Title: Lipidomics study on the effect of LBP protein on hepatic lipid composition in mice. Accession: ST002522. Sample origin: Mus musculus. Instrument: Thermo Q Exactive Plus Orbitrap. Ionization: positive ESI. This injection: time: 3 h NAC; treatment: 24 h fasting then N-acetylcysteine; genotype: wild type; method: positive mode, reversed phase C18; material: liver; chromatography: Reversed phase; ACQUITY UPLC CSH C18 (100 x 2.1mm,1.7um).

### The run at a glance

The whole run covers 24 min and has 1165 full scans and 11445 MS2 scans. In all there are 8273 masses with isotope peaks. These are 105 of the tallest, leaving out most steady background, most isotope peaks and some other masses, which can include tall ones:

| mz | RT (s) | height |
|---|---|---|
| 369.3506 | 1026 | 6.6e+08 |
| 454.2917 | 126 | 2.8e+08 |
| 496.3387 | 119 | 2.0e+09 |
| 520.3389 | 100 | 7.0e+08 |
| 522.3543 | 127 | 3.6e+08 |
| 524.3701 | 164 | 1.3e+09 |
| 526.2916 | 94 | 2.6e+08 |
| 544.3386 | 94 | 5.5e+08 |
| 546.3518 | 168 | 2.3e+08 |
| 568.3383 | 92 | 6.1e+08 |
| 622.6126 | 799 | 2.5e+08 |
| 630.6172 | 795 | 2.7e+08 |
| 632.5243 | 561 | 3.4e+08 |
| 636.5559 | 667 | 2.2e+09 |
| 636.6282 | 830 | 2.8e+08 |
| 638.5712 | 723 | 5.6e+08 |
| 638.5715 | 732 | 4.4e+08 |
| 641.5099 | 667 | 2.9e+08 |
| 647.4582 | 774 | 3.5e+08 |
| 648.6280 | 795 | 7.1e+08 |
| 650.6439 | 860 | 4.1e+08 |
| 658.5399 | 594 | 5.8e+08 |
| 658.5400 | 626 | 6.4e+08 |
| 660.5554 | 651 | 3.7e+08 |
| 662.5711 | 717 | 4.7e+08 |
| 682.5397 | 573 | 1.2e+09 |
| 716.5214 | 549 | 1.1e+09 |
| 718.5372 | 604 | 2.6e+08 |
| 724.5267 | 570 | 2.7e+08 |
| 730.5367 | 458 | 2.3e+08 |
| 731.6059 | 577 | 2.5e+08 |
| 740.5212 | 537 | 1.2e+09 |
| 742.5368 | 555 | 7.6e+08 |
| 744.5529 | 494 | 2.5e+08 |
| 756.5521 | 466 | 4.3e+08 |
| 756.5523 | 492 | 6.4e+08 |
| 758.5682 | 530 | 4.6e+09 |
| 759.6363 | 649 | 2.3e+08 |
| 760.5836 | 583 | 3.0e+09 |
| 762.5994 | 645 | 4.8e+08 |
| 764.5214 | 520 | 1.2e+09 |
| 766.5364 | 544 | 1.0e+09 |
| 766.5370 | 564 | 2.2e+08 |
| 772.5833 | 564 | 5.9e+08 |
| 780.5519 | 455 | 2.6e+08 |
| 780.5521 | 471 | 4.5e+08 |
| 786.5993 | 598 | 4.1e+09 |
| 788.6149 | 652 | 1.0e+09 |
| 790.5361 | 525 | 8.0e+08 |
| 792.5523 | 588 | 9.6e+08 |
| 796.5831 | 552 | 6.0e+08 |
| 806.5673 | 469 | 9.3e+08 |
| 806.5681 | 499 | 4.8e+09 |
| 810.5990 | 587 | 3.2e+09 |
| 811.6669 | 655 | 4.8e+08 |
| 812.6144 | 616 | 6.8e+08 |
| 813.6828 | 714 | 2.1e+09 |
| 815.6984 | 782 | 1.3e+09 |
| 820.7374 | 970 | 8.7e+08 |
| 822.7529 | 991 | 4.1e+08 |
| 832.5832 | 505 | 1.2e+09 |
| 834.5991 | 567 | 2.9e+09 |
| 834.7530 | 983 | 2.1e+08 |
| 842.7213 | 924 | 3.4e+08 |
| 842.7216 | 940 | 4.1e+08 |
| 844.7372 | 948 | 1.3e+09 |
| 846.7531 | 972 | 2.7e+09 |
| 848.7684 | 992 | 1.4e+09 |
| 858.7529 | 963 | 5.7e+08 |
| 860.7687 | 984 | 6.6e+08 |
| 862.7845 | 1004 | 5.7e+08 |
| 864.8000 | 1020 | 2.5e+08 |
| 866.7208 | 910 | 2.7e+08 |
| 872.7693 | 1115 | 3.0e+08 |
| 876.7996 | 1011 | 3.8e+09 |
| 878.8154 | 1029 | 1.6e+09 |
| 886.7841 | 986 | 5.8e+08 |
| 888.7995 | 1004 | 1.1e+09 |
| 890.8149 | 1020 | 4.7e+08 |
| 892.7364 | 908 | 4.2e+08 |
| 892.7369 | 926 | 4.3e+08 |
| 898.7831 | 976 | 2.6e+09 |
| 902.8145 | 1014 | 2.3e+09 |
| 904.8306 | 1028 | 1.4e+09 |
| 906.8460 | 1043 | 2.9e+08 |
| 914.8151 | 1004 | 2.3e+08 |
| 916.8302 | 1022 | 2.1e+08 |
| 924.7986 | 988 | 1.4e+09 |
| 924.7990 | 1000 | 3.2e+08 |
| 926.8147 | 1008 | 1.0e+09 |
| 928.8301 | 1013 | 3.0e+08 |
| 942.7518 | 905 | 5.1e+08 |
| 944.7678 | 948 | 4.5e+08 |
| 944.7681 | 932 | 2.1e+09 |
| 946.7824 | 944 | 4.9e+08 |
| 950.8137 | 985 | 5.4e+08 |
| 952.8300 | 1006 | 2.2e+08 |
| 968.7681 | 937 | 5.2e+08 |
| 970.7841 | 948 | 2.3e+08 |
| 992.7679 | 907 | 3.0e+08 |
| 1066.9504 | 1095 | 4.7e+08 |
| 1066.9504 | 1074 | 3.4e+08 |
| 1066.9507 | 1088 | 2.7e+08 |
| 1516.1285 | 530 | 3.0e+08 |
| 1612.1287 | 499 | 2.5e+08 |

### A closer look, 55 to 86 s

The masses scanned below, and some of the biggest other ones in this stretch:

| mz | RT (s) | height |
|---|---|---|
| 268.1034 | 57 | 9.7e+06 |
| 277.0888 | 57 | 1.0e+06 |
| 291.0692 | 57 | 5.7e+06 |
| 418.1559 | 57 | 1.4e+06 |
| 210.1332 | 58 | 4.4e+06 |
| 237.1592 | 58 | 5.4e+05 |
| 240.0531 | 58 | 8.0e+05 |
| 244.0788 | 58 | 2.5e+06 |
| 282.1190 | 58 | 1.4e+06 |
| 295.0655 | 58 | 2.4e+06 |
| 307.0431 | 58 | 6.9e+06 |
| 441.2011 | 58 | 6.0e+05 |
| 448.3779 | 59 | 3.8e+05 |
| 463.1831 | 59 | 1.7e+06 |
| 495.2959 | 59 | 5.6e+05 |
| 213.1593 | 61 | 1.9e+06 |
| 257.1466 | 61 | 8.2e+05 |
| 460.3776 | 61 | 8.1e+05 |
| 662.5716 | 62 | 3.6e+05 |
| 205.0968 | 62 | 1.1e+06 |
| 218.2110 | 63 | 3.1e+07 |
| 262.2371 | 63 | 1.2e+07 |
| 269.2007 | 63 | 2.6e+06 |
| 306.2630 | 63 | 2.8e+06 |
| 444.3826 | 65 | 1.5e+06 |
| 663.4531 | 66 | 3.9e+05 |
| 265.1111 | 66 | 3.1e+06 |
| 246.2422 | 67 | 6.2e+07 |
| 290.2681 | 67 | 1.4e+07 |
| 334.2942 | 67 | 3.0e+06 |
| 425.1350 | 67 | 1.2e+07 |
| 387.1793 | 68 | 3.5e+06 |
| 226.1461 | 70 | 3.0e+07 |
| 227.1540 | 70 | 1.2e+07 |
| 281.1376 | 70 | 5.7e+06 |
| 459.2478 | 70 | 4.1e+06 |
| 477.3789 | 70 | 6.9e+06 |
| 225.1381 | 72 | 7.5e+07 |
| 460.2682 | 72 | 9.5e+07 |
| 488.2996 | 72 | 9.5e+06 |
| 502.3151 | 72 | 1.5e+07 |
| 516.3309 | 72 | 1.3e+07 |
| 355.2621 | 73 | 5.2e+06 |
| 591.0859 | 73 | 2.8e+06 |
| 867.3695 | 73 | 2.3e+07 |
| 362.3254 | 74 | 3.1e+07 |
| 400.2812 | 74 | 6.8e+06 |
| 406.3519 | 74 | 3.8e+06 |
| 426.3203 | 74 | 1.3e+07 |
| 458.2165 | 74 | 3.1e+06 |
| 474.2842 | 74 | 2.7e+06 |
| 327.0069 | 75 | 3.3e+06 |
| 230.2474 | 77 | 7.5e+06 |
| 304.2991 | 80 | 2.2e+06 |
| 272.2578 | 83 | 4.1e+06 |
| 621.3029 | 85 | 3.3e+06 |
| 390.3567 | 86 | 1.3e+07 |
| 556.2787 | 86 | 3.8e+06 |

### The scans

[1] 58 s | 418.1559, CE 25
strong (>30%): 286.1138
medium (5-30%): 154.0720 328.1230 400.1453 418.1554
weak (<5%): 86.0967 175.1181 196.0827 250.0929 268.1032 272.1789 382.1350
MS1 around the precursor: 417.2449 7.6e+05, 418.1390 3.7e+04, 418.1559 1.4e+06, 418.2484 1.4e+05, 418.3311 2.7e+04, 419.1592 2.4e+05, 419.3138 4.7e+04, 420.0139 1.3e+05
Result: C15H24N5O9+; most likely C15H23N5O9 as [M+H]+. No structure assigned. (p = 0.79).
Annotated peaks: 418.1554 C15H24N5O9+ precursor; 400.1453 C15H22N5O8+ (loss of H2O); 286.1138 C9H20NO9+ (loss of C6H4N4); 268.1032 C9H18NO8+ (loss of C6H6N4O)

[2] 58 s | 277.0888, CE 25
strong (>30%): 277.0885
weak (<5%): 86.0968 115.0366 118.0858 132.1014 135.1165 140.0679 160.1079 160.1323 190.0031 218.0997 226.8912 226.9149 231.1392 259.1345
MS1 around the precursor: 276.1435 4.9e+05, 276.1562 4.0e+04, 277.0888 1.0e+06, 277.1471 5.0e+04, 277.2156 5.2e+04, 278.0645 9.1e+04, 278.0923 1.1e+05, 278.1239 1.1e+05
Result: Losses from the precursor: C6H10O5 to 115.0366. Low-mass fragments fit 135.1165 C10H15+, 118.0858 C5H12NO2+. Formula: undetermined. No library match.

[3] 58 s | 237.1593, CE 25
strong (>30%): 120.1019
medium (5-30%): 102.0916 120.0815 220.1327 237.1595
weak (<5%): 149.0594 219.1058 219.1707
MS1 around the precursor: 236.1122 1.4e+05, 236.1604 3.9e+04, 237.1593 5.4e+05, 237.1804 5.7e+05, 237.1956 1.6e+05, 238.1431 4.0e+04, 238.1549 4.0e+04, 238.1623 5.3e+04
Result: Tentative composition C13H21N2O2+. (p = 0.75) The spectrum may be mixed.
Annotated peaks: 237.1595 C13H21N2O2+ precursor; 220.1327 C13H18NO2+ (loss of NH3); 120.1019 C5H14NO2+ (loss of C8H7N); 120.0815 C8H10N+ (loss of C5H11NO2); 102.0916 C5H12NO+ (loss of C8H9NO)

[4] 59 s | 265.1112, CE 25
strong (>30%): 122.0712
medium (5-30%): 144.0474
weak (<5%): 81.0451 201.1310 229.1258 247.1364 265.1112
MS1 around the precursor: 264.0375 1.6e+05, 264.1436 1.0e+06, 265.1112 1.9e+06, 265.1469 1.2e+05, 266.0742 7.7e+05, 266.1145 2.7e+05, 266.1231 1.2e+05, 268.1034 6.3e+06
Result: Ion formula C12H17N4OS+; adduct and structure open. (p = 1.00). Likely class: Diazines.
Annotated peaks: 265.1112 C12H17N4OS+ precursor; 144.0474 C6H10NOS+ (loss of C6H7N3); 122.0712 C6H8N3+ (loss of C6H9NOS)

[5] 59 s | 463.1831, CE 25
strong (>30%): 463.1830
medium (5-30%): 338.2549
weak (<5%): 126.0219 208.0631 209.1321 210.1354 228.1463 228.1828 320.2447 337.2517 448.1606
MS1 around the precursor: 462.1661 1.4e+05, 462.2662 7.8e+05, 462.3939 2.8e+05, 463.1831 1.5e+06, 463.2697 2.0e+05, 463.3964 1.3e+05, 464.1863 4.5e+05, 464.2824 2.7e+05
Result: Ion formula C24H28N2NaO6+; adduct and structure open. This ion alone may not settle the call.

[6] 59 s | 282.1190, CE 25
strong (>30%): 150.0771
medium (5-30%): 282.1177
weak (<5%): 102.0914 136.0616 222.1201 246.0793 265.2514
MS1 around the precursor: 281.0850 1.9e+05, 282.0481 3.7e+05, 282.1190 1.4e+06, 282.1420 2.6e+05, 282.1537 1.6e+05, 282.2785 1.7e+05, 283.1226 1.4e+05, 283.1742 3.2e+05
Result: Ion formula C11H16N5O4+; adduct and structure open. (p = 0.95).
Annotated peaks: 282.1177 C11H16N5O4+ precursor; 102.0914 C5H12NO+ (loss of C6H4N4O3)

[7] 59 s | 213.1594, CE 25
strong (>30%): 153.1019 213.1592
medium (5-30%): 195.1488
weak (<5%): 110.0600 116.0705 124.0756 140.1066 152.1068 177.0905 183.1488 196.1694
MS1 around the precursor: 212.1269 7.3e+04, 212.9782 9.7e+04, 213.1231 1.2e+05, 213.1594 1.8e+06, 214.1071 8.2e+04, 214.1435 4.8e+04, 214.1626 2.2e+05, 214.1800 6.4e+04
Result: Ion formula C11H21N2O2+; adduct and structure open. (p = 0.99).
Annotated peaks: 213.1592 C11H21N2O2+ precursor; 195.1488 C11H19N2O+ (loss of H2O); 153.1019 C8H13N2O+ (loss of C3H8O); 152.1068 C9H14NO+ (loss of C2H7NO); 124.0756 C7H10NO+ (loss of C4H11NO)

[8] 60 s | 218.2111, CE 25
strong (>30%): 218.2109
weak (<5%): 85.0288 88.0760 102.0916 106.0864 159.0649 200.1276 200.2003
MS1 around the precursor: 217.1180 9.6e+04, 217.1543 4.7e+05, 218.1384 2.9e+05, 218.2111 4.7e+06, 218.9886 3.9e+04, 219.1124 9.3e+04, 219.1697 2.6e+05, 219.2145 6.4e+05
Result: Ion formula C12H28NO2+; adduct and structure open. (p = 0.99).
Annotated peaks: 218.2109 C12H28NO2+ precursor; 200.2003 C12H26NO+ (loss of H2O); 106.0864 C4H12NO2+ (loss of C8H16); 102.0916 C5H12NO+ (loss of C7H16O); 88.0760 C4H10NO+ (loss of C8H18O)

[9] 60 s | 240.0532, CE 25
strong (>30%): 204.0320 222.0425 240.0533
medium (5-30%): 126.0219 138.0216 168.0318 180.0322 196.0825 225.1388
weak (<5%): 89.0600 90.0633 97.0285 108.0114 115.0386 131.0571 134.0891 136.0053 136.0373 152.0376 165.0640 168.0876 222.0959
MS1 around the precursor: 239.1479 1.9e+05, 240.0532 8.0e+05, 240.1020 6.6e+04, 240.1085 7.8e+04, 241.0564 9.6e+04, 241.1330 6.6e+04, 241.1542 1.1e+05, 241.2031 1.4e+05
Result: Ion formula C7H14NO6S+; adduct and structure open. (p = 0.97).
Chance of each structure for C7H15NO7S [M+H-H2O]+: O=CC(O)C(O)C(O)CNCCS(=O)(=O)O (in silico) 22%; none of these 78%
Annotated peaks: 240.0533 C7H14NO6S+ precursor; 222.0425 C7H12NO5S+ (loss of H2O); 204.0320 C7H10NO4S+ (loss of 2 H2O); 196.0825 C6H14NO6+ (loss of CS); 180.0322 C5H10NO4S+ (loss of C2H4O2); 168.0876 C5H14NO5+ (loss of C2OS); 152.0376 C4H10NO3S+ (loss of C3H4O3); 138.0216 C3H8NO3S+ (loss of C4H6O3); 126.0219 C2H8NO3S+ (loss of C5H6O3); 115.0386 C5H7O3+ (loss of C2H7NO3S); 97.0285 C5H5O2+; 89.0600 C4H9O2+ (loss of C3H5NO4S)

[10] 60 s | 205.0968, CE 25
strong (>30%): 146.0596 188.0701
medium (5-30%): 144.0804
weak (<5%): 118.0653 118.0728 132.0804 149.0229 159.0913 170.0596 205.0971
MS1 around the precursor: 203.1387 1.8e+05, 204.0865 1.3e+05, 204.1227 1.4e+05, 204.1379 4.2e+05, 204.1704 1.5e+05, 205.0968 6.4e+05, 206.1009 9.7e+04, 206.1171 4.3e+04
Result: [M+H]+ of C11H12N2O2, probably Tryptophan, NC(Cc1c[nH]c2ccccc12)C(=O)O. (p = 0.83). Likely class: Indoles and derivatives.
Chance of each structure for C11H12N2O2 [M+H]+: Tryptophan, NC(Cc1c[nH]c2ccccc12)C(=O)O 83%; none of these 17%
Annotated peaks: 205.0971 C11H13N2O2+ precursor; 188.0701 C11H10NO2+ (loss of NH3); 159.0913 C10H11N2+ tryptophan immonium; 146.0596 C9H8NO+ (loss of C2H5NO); 144.0804 C10H10N+ (loss of CH3NO2)

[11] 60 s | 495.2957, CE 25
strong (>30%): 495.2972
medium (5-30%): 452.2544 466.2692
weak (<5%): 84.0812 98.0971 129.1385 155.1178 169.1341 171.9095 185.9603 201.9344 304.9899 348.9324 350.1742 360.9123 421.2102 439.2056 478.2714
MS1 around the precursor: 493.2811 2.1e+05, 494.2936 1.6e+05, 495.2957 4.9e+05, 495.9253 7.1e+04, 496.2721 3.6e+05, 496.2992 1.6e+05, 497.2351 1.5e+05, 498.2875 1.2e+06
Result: Losses from the precursor: NH3 to 478.2714. Formula candidates: C28H39N4O4+ 0.73. If C28H39N4O4+: peaks explained: 478.2714 C28H36N3O4+, 466.2692 C27H36N3O4+, 452.2544 C26H34N3O4+, 169.1341 C9H17N2O+, 155.1178 C8H15N2O+, 129.1385 C7H17N2+, 98.0971 C6H12N+, 84.0812 C5H10N+. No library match.

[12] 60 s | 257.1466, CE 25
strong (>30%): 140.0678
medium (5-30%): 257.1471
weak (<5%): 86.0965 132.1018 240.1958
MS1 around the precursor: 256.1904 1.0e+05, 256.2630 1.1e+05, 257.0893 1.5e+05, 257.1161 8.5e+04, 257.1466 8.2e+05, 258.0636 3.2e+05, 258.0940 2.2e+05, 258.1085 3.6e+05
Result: Ion formula C10H22N2NaO4+; adduct and structure open. This ion alone may not settle the call. (p = 0.93).
Annotated peaks: 257.1471 C10H22N2NaO4+ precursor; 140.0678 C5H11NNaO2+ (loss of C5H11NO2)

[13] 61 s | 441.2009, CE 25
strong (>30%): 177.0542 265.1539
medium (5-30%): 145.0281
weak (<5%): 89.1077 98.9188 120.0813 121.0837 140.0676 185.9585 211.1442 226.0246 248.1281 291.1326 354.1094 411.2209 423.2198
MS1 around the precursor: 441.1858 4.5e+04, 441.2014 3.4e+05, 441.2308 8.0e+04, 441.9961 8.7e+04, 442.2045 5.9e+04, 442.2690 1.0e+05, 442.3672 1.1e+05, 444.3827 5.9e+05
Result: [M+H]+ of C24H28N2O6: Diferuloyl putrescine, COc1cc(C=CC(=O)NCCCCNC(=O)C=Cc2ccc(O)c(OC)c2)ccc1O. (p = 0.93). Likely class: Cinnamic acids and derivatives.
Chance of each structure for C24H28N2O6 [M+H]+: Diferuloyl putrescine, COc1cc(C=CC(=O)NCCCCNC(=O)C=Cc2ccc(O)c(OC)c2)ccc1O 93%; none of these 7%
Annotated peaks: 248.1281 C14H18NO3+ (*CCCCNC(=O)C=Cc1ccc(O)c(OC)c1); 177.0542 C10H9O3+ feruloyl acylium; 145.0281 C9H5O2+

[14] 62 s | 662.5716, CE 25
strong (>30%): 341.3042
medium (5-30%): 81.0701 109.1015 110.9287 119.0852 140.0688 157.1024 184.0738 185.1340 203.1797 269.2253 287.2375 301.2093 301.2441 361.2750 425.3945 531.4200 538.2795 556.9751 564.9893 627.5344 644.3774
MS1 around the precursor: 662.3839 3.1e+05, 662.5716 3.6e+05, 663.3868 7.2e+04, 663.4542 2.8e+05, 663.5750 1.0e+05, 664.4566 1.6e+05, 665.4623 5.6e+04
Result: diacylglycerol; DG 18:0_20:4; C41H72O5; [M+NH4]+.
Annotated peaks: 627.5344 C41H71O4+ (loss of H2O + NH3); 361.2750 C23H37O3+; 341.3042 C21H41O3+; 287.2375 C20H31O+; 203.1797 C15H23+; 157.1024 C12H13+; 119.0852 C9H11+; 109.1015 C8H13+; 81.0701 C6H9+

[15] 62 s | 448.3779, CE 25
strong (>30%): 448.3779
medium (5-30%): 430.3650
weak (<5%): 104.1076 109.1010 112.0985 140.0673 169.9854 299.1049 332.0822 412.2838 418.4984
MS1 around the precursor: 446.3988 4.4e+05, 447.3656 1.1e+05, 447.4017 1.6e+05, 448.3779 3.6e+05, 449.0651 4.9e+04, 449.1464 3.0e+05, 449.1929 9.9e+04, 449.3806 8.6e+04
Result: Tentative composition C28H50NO3+.

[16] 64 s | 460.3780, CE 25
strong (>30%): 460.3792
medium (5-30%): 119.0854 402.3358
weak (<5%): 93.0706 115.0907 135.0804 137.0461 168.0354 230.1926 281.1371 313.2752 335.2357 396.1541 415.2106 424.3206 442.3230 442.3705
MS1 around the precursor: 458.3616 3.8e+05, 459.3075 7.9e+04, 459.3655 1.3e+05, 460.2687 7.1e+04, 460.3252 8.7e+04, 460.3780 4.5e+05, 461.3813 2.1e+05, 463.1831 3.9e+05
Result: Ion formula C29H50NO3+; adduct and structure open. (p = 0.91).
Annotated peaks: 460.3792 C29H50NO3+ precursor; 442.3705 C29H48NO2+ (loss of H2O); 402.3358 C26H44NO2+ (loss of C3H6O); 313.2752 C19H37O3+ (loss of C10H13N); 135.0804 C9H11O+; 119.0854 C9H11+; 93.0706 C7H9+

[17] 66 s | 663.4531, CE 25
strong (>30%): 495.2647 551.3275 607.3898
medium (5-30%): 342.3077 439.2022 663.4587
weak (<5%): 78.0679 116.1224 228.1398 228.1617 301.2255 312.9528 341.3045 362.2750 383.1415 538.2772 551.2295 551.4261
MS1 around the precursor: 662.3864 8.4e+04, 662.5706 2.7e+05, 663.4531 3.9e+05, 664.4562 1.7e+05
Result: Putatively Tris(2,4-di-tert-butylphenyl)phosphate (C42H63O4P, [M+H]+): CC(C)(C)c1ccc(OP(=O)(Oc2ccc(C(C)(C)C)cc2C(C)(C)C)Oc2ccc(C(C)(C)C)cc2C(C)(C)C)c(C(C)(C)C)c1. (Organic acids and derivatives > Organic phosphoric acids and derivatives).
Annotated peaks: 663.4587 C42H64O4P+ precursor; 607.3898 C38H56O4P+ (loss of C4H8); 551.3275 C34H48O4P+ (loss of C8H16); 495.2647 C30H40O4P+ (loss of C12H24); 439.2022 C26H32O4P+; 383.1415 C22H24O4P+

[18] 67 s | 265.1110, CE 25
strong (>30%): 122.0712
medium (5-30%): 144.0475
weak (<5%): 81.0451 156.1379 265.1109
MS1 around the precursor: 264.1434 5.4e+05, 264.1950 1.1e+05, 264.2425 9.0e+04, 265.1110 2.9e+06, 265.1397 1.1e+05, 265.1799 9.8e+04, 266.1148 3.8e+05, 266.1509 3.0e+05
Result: Ion formula C12H17N4OS+; adduct and structure open. (p = 1.00). Likely class: Diazines.
Annotated peaks: 265.1109 C12H17N4OS+ precursor; 144.0475 C6H10NOS+ (loss of C6H7N3); 122.0712 C6H8N3+ (loss of C6H9NOS)

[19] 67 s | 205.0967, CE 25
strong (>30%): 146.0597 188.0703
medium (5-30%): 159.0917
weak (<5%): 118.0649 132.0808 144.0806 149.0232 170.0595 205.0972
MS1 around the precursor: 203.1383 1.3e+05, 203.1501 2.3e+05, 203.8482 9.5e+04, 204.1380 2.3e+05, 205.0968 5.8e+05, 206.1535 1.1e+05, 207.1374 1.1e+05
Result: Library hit: Tryptophan; C11H12N2O2; [M+H]+; NC(Cc1c[nH]c2ccccc12)C(=O)O. Ambiguous: O=C(O)CNCc1c[nH]c2ccccc12 fits too. Compound class: Organoheterocyclic compounds > Indoles and derivatives.
Annotated peaks: 205.0972 C11H13N2O2+ precursor; 188.0703 C11H10NO2+ (loss of NH3); 170.0595 C11H8NO+ (loss of H2O + NH3); 159.0917 C10H11N2+ (loss of CH2O2); 146.0597 C9H8NO+ (loss of C2H5NO); 144.0806 C10H10N+ (loss of CH3NO2); 132.0808 C9H10N+ (loss of C2H3NO2); 118.0649 C8H8N+ (loss of C3H5NO2)

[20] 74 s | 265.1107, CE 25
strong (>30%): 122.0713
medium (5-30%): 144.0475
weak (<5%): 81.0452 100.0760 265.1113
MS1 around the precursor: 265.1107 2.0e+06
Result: Ion formula C12H17N4OS+; adduct and structure open. (p = 1.00). Likely class: Diazines.
Annotated peaks: 265.1113 C12H17N4OS+ precursor; 144.0475 C6H10NOS+ (loss of C6H7N3); 122.0713 C6H8N3+ (loss of C6H9NOS)

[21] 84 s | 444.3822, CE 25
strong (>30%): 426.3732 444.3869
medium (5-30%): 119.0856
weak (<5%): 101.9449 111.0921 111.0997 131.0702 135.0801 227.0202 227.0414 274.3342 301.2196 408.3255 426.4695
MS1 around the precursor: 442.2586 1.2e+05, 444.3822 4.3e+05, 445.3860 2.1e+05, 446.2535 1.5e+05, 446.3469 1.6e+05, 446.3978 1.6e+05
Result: Tentative composition C29H50NO2+. (p = 0.59).
Annotated peaks: 444.3869 C29H50NO2+ precursor; 426.3732 C29H48NO+ (loss of H2O); 119.0856 C9H11+

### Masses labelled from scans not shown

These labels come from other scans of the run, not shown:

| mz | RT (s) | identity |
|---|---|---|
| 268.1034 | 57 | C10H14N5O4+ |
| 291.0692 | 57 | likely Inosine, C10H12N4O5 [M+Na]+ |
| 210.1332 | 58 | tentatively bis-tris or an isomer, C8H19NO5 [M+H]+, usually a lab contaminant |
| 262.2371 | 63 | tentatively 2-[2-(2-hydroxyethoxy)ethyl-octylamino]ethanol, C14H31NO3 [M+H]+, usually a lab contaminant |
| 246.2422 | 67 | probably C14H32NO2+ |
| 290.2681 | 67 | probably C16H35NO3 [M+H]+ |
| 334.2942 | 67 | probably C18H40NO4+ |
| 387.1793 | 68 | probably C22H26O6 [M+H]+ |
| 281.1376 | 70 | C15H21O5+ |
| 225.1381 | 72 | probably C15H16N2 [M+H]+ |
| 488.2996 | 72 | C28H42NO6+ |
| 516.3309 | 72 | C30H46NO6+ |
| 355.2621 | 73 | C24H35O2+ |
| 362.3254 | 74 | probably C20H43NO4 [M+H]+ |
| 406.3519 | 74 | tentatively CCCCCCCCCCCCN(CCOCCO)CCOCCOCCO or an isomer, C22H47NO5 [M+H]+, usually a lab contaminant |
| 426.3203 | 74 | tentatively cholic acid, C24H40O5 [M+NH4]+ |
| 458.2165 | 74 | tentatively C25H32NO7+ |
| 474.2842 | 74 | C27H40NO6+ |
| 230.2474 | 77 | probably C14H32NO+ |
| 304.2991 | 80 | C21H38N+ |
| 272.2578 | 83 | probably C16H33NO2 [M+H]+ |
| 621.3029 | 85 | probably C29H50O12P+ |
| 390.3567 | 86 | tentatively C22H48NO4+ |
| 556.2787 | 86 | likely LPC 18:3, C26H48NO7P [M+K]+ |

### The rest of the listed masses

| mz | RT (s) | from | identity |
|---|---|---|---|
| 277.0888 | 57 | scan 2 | no label |
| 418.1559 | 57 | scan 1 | probably C15H23N5O9 [M+H]+ |
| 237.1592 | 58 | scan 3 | tentatively C13H21N2O2+ (the spectrum may be mixed) |
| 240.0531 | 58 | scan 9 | C7H14NO6S+ |
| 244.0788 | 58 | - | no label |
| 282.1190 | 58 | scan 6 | C11H16N5O4+ |
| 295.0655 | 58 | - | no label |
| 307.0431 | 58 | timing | probably [M+K]+ of the molecule that gives 291.0692 (likely Inosine) |
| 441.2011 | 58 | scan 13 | Diferuloyl putrescine, C24H28N2O6 [M+H]+ |
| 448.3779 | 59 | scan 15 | tentatively C28H50NO3+ |
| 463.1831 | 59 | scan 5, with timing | probably [M+Na]+ of the molecule that gives 441.2011 (Diferuloyl putrescine) |
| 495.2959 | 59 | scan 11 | no label |
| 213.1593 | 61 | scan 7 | C11H21N2O2+ |
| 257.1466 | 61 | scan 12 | probably C10H22N2NaO4+ |
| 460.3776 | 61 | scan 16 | C29H50NO3+ |
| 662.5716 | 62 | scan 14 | DG 18:0_20:4, C41H72O5 [M+NH4]+ |
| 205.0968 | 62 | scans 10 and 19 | likely Tryptophan, C11H12N2O2 [M+H]+ |
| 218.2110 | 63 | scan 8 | C12H28NO2+ |
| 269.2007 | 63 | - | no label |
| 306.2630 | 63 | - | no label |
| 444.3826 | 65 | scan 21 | tentatively C29H50NO2+ |
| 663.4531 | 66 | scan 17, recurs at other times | putatively Tris(2,4-di-tert-butylphenyl)phosphate, C42H63O4P [M+H]+, usually a lab contaminant (perhaps background, or a peak's tail) |
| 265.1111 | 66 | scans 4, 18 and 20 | C12H17N4OS+ |
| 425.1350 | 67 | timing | probably [M+K]+ of the molecule that gives 387.1793 (C22H26O6) |
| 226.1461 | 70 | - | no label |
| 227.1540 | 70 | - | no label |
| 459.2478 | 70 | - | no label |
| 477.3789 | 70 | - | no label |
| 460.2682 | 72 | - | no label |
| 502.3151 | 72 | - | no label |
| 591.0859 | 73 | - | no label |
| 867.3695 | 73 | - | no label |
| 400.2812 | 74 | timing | probably [M+K]+ of the molecule that gives 362.3254 (C20H43NO4) |
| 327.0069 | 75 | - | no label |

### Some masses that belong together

- At 57 s, 2 masses probably come from one molecule, likely Inosine (C10H12N4O5): 291.0692 [M+Na]+ and 307.0431 [M+K]+.
- At 58 s, 2 masses probably come from one molecule, Diferuloyl putrescine (C24H28N2O6): 441.2011 [M+H]+ and 463.1831 [M+Na]+.
- At 68 s, 2 masses probably come from one molecule, C22H26O6: 387.1793 [M+H]+ and 425.1350 [M+K]+.
- At 74 s, 2 masses probably come from one molecule, C20H43NO4: 362.3254 [M+H]+ and 400.2812 [M+K]+.